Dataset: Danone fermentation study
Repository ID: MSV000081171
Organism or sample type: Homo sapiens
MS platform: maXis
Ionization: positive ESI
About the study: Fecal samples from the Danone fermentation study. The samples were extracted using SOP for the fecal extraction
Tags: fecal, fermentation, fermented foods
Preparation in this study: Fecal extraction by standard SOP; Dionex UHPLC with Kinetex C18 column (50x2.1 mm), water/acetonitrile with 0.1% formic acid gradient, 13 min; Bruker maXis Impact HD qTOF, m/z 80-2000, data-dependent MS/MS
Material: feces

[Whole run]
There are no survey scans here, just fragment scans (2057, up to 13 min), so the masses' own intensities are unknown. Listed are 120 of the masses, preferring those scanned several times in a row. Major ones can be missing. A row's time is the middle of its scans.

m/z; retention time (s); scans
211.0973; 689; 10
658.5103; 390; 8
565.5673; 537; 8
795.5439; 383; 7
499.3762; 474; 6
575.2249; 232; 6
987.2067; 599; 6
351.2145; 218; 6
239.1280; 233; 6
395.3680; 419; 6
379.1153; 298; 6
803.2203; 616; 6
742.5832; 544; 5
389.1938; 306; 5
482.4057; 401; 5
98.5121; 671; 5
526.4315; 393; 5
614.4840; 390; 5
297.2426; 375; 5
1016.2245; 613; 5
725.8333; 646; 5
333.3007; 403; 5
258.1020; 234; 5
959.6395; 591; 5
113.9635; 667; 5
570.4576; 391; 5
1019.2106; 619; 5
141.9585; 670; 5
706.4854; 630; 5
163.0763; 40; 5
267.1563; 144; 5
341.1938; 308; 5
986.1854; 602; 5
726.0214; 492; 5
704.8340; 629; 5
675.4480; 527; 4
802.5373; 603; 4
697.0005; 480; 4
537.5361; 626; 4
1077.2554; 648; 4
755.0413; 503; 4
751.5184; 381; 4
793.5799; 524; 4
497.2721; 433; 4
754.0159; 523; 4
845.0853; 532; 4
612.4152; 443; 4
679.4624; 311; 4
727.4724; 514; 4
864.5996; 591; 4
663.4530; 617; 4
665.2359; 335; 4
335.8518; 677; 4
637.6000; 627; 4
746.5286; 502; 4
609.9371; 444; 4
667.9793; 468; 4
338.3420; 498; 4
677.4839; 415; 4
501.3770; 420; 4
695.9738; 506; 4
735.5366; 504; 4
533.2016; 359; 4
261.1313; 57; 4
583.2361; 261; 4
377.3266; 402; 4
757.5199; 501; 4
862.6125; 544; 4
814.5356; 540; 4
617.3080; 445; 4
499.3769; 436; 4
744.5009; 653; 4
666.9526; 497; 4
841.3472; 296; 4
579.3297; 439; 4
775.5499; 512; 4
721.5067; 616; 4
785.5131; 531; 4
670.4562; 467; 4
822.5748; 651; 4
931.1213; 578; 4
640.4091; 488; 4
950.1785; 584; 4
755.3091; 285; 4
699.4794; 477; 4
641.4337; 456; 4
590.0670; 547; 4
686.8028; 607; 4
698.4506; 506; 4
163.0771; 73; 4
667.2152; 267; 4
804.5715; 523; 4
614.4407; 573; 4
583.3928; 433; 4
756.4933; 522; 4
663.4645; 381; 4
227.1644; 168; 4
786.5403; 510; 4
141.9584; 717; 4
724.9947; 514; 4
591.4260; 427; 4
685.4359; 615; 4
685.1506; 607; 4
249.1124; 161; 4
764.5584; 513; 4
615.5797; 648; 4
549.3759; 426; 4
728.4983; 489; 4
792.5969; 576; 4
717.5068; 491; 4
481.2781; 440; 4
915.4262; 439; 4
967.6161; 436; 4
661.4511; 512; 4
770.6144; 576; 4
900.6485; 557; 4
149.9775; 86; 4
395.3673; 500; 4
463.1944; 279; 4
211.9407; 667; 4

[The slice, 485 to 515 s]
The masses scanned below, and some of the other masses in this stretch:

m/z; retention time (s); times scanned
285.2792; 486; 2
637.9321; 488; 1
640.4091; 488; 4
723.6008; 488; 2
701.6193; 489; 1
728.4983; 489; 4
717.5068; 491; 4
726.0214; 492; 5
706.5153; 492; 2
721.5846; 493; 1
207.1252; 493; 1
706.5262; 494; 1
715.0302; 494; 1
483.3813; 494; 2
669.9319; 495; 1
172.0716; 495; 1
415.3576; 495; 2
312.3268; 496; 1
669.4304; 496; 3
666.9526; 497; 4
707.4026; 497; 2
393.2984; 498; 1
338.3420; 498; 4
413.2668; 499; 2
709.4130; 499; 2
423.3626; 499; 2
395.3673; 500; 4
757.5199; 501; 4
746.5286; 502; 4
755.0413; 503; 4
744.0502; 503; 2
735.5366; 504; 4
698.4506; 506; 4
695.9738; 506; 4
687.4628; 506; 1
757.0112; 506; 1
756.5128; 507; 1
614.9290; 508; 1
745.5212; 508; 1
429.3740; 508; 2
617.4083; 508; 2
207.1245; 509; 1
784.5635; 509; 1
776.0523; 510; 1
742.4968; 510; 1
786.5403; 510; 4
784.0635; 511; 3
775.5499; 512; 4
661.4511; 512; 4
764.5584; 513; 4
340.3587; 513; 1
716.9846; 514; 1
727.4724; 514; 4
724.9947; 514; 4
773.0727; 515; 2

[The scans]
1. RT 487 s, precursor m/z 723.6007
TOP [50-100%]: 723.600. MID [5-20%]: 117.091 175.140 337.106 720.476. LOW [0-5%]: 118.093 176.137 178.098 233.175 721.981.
Tentative composition C44H80N2NaO4+. Another ion of the same compound would help confirm this.

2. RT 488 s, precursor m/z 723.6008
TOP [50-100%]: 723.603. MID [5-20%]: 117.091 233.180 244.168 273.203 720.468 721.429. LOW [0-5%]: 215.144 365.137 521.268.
Tentative composition C44H80N2NaO4+. Another ion of the same compound would help confirm this.

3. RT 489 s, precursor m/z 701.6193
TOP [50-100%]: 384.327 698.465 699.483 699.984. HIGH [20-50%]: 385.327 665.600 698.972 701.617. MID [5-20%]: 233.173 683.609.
Tentative composition C44H81N2O4+.

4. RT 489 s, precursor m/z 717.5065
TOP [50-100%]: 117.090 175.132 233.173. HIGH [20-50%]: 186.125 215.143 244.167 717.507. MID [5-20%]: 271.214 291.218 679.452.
No confident formula. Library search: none.

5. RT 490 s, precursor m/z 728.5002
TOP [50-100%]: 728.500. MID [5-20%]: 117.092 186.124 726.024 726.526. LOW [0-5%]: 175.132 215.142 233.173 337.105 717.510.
No confident formula. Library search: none.

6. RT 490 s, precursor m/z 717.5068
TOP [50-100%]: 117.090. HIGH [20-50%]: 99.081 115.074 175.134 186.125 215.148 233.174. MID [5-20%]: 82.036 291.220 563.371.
Low-mass fragments fit 99.081 C6H11O+. No confident formula. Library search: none.

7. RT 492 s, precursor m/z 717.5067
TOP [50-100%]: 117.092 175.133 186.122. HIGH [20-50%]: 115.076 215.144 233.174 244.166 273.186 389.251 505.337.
Low-mass fragments fit 117.092 C6H13O2+, 115.076 C6H11O2+. No confident formula. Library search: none.

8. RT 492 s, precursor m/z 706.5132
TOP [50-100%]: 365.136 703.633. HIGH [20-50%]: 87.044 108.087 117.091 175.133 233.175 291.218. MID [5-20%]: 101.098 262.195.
Low-mass fragments fit 117.091 C6H13O2+, 87.044 C4H7O2+. No confident formula. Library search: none.

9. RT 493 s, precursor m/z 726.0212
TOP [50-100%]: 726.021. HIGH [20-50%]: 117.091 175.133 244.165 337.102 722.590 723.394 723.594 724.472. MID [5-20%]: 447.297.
Low-mass fragments fit 117.091 C6H13O2+. No confident formula. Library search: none.

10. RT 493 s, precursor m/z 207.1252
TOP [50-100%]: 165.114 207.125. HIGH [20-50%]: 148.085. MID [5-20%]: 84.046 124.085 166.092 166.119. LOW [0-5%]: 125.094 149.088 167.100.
Tentative composition C10H15N4O+. A better scan would help confirm this.

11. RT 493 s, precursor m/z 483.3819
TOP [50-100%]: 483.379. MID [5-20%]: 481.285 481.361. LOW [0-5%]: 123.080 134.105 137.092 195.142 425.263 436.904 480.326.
Tentative composition C32H51O3+. A better scan would help confirm this.

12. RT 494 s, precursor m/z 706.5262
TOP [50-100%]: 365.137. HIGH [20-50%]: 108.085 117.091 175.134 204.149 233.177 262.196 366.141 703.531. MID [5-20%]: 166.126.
Low-mass fragments fit 117.091 C6H13O2+. No confident formula. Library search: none.

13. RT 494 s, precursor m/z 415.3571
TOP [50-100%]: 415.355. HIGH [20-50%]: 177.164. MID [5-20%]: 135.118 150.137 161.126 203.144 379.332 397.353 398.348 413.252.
Tentative composition C28H47O2+.

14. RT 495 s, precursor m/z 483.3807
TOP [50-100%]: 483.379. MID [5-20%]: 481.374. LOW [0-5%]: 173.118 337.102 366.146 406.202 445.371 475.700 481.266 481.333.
Tentative composition C32H51O3+. A better scan would help confirm this.

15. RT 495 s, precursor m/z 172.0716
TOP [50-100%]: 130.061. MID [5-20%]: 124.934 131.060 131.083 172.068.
Likely formula C6H9N3O3 ([M+H]+, ion C6H10N3O3+). A better scan would help confirm this. (p = 0.83).
Peaks: m/z 130.061 C4H8N3O2+ (C2H2O lost)

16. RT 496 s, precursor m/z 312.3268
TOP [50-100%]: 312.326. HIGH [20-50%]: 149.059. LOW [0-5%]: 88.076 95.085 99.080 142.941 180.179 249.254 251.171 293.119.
Tentative composition C20H42NO+. A better scan would help confirm this.

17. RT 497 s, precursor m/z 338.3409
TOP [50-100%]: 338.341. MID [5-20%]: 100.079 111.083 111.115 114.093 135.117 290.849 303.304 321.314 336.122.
Likely formula C22H43NO ([M+H]+, ion C22H44NO+).

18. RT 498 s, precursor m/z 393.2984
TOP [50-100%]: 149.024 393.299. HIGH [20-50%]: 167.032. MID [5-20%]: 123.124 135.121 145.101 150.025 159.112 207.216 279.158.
Tentative composition C24H41O4+. A better scan would help confirm this. (p = 0.77).
Peaks: m/z 145.101 C11H13+; m/z 149.024 C8H5O3+; m/z 279.158 C16H23O4+

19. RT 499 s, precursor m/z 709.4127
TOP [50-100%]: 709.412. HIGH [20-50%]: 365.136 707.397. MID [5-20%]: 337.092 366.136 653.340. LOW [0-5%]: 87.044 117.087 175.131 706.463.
Low-mass fragments fit 87.044 C4H7O2+. No confident formula. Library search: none.

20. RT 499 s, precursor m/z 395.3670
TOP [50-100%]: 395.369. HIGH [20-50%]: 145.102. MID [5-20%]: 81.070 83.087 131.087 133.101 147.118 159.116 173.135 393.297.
The ion is C29H47+. A better scan would help confirm this.

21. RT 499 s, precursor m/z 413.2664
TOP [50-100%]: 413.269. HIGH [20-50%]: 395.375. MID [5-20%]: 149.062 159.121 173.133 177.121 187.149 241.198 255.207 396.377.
Low-mass fragments fit 173.133 C13H17+. No confident formula. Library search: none.

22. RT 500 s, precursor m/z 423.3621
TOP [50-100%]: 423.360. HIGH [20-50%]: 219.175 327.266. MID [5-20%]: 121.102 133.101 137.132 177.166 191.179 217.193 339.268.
Tentative composition C30H47O+.

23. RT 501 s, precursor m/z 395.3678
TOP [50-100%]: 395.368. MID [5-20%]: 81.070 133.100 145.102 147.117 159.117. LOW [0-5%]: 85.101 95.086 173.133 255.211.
Tentative composition C29H47+. (p = 0.88). Likely class: Steroids and steroid derivatives.
Possible structures (probability): Ikshusterol, CCC(CCC(C)C1CCC2C3C(O)C=C4CC(O)CCC4(C)C3CCC12C)C(C)C as [M+H-2H2O]+ (19%); Stigmast-4-ene-3,6-diol, CCC(CCC(C)C1CCC2C3CC(O)C4=CC(O)CCC4(C)C3CCC12C)C(C)C as [M+H-2H2O]+ (4%); CCC(CCC(C)C1CCC2C3C=CC4=CC=CCC4(C)C3CCC12C)C(C)C as [M+H]+ (4%); none of these (73%)
Peaks: m/z 81.070 C6H9+; m/z 85.101 C6H13+; m/z 95.086 C7H11+; m/z 133.100 C10H13+; m/z 145.102 C11H13+; m/z 147.117 C11H15+; m/z 159.117 C12H15+; m/z 173.133 C13H17+; m/z 255.211 C19H27+; m/z 395.368 C29H47+ precursor

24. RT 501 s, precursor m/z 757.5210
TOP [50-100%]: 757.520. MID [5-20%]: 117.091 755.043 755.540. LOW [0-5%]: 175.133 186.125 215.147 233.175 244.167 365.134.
Low-mass fragments fit 117.091 C6H13O2+. No confident formula. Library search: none.

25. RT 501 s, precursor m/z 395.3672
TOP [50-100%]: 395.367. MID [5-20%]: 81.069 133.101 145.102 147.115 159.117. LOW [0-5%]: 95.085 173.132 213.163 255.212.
Tentative composition C29H47+. (p = 0.88). Likely class: Steroids and steroid derivatives.
Possible structures (probability): Ikshusterol, CCC(CCC(C)C1CCC2C3C(O)C=C4CC(O)CCC4(C)C3CCC12C)C(C)C as [M+H-2H2O]+ (19%); Stigmast-4-ene-3,6-diol, CCC(CCC(C)C1CCC2C3CC(O)C4=CC(O)CCC4(C)C3CCC12C)C(C)C as [M+H-2H2O]+ (4%); CCC(CCC(C)C1CCC2C3C=CC4=CC=CCC4(C)C3CCC12C)C(C)C as [M+H]+ (4%); none of these (73%)
Peaks: m/z 81.069 C6H9+; m/z 95.085 C7H11+; m/z 133.101 C10H13+; m/z 159.117 C12H15+; m/z 173.132 C13H17+; m/z 213.163 C16H21+; m/z 255.212 C19H27+; m/z 395.367 C29H47+ precursor

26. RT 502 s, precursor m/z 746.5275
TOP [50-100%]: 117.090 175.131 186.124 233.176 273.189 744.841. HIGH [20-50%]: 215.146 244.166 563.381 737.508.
No confident formula. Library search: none.

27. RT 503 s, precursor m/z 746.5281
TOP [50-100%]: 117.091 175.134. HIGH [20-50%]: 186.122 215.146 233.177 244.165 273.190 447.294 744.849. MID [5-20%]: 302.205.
Low-mass fragments fit 117.091 C6H13O2+. No confident formula. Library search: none.

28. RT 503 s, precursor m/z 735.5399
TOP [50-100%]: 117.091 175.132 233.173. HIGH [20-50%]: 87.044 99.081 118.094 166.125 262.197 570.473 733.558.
Low-mass fragments fit 117.091 C6H13O2+, 99.081 C6H11O+, 87.044 C4H7O2+. No confident formula. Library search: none.

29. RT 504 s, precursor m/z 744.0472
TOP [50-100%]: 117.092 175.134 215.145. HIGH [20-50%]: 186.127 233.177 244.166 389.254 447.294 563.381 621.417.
Low-mass fragments fit 117.092 C6H13O2+. No confident formula. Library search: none.

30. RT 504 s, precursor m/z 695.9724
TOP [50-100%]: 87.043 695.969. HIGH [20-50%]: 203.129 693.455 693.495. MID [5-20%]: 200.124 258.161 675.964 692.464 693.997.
Mass differences fit HF to 675.964. Low-mass fragments fit 87.043 C4H7O2+. No confident formula. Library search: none.

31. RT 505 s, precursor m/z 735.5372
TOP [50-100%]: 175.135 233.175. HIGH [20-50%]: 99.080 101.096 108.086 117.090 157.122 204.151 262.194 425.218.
Low-mass fragments fit 157.122 C9H17O2+. No confident formula. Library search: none.

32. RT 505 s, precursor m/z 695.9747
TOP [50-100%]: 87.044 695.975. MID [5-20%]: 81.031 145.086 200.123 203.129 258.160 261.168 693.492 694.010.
Low-mass fragments fit 145.086 C7H13O3+, 87.044 C4H7O2+. No confident formula. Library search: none.

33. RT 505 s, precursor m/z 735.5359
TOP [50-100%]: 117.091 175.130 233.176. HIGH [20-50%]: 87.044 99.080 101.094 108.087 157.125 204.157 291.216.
Low-mass fragments fit 117.091 C6H13O2+, 87.044 C4H7O2+. No confident formula. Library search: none.

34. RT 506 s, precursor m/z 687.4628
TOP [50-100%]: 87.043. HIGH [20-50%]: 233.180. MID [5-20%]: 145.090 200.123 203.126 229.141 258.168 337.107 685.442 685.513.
No confident formula. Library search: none.

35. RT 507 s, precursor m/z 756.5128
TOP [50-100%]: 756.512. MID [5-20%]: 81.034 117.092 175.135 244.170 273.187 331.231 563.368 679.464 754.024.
Tentative composition C41H75NO9P+. A better scan would help confirm this.

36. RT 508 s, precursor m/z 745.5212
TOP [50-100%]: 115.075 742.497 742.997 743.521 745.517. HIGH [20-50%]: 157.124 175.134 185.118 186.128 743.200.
No confident formula. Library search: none.

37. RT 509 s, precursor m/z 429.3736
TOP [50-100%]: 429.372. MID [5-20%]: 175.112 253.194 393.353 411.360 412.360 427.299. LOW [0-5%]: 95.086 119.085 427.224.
Tentative composition C29H49O2+.

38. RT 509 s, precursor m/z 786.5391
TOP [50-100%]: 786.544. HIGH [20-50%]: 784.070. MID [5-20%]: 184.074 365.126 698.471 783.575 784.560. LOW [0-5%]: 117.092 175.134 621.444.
Tentative composition C46H77NO7P+. A better scan would help confirm this.

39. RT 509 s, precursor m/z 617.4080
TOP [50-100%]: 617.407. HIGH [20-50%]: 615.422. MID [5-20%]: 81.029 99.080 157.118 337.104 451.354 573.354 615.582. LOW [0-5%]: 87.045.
Tentative composition C36H57O8+. A better scan would help confirm this.

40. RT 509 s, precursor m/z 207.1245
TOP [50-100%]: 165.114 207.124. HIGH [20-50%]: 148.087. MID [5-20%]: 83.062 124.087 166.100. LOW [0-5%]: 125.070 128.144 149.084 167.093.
The ion is C10H15N4O+.

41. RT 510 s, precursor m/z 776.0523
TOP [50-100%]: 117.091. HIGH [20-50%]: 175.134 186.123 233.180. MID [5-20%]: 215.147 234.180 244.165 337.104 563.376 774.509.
Low-mass fragments fit 117.091 C6H13O2+. No confident formula. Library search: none.

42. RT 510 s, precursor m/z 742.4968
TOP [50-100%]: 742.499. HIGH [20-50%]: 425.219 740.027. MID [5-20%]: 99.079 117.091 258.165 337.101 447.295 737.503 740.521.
Low-mass fragments fit 117.091 C6H13O2+. No confident formula. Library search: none.

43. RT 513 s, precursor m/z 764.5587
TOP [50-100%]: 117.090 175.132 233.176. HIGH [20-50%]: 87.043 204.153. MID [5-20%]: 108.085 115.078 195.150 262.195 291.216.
A weak lead: PC O-36:6, C44H78NO7P, [M+H]+. A better scan would help confirm this. (p = 0.69).
Peaks: m/z 87.043 C4H7O2+; m/z 117.090 C6H13O2+; m/z 175.132 C9H19O3+; m/z 233.176 C15H23NO+•

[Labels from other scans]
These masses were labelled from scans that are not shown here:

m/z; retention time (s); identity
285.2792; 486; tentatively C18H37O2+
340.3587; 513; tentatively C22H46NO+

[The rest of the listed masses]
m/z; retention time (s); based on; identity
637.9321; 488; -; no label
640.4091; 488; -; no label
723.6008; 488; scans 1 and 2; tentatively C44H80N2NaO4+
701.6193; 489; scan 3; tentatively C44H81N2O4+
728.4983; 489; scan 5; no label
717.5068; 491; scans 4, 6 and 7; no label
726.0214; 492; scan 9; no label
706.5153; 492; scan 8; no label
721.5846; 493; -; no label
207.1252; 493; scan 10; tentatively C10H15N4O+
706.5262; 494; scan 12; no label
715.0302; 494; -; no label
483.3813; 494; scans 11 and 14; tentatively C32H51O3+
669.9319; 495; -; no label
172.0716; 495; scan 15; probably C6H9N3O3 [M+H]+
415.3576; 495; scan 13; tentatively C28H47O2+
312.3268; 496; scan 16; tentatively C20H42NO+
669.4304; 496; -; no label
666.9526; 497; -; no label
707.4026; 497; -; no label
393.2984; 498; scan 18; tentatively C24H41O4+
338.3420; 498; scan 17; probably C22H43NO [M+H]+
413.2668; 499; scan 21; no label
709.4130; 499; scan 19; no label
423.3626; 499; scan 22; tentatively C30H47O+
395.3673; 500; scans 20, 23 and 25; probably C29H47+
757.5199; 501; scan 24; no label
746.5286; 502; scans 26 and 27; no label
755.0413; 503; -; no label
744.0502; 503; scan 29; no label
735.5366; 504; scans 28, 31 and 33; no label
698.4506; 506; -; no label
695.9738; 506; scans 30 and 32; no label
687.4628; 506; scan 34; no label
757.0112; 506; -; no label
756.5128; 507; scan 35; tentatively C41H75NO9P+
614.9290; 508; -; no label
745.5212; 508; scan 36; no label
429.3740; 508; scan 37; tentatively C29H49O2+
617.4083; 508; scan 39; tentatively C36H57O8+
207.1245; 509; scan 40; probably C10H15N4O+
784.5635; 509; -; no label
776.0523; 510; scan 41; no label
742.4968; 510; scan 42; no label
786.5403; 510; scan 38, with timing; tentatively C46H77NO7P+, though it may just be [M+Na]+ of the molecule that gives 764.5584 (tentatively PC O-36:6)
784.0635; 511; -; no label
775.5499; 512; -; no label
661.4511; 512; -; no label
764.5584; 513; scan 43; tentatively PC O-36:6, C44H78NO7P [M+H]+
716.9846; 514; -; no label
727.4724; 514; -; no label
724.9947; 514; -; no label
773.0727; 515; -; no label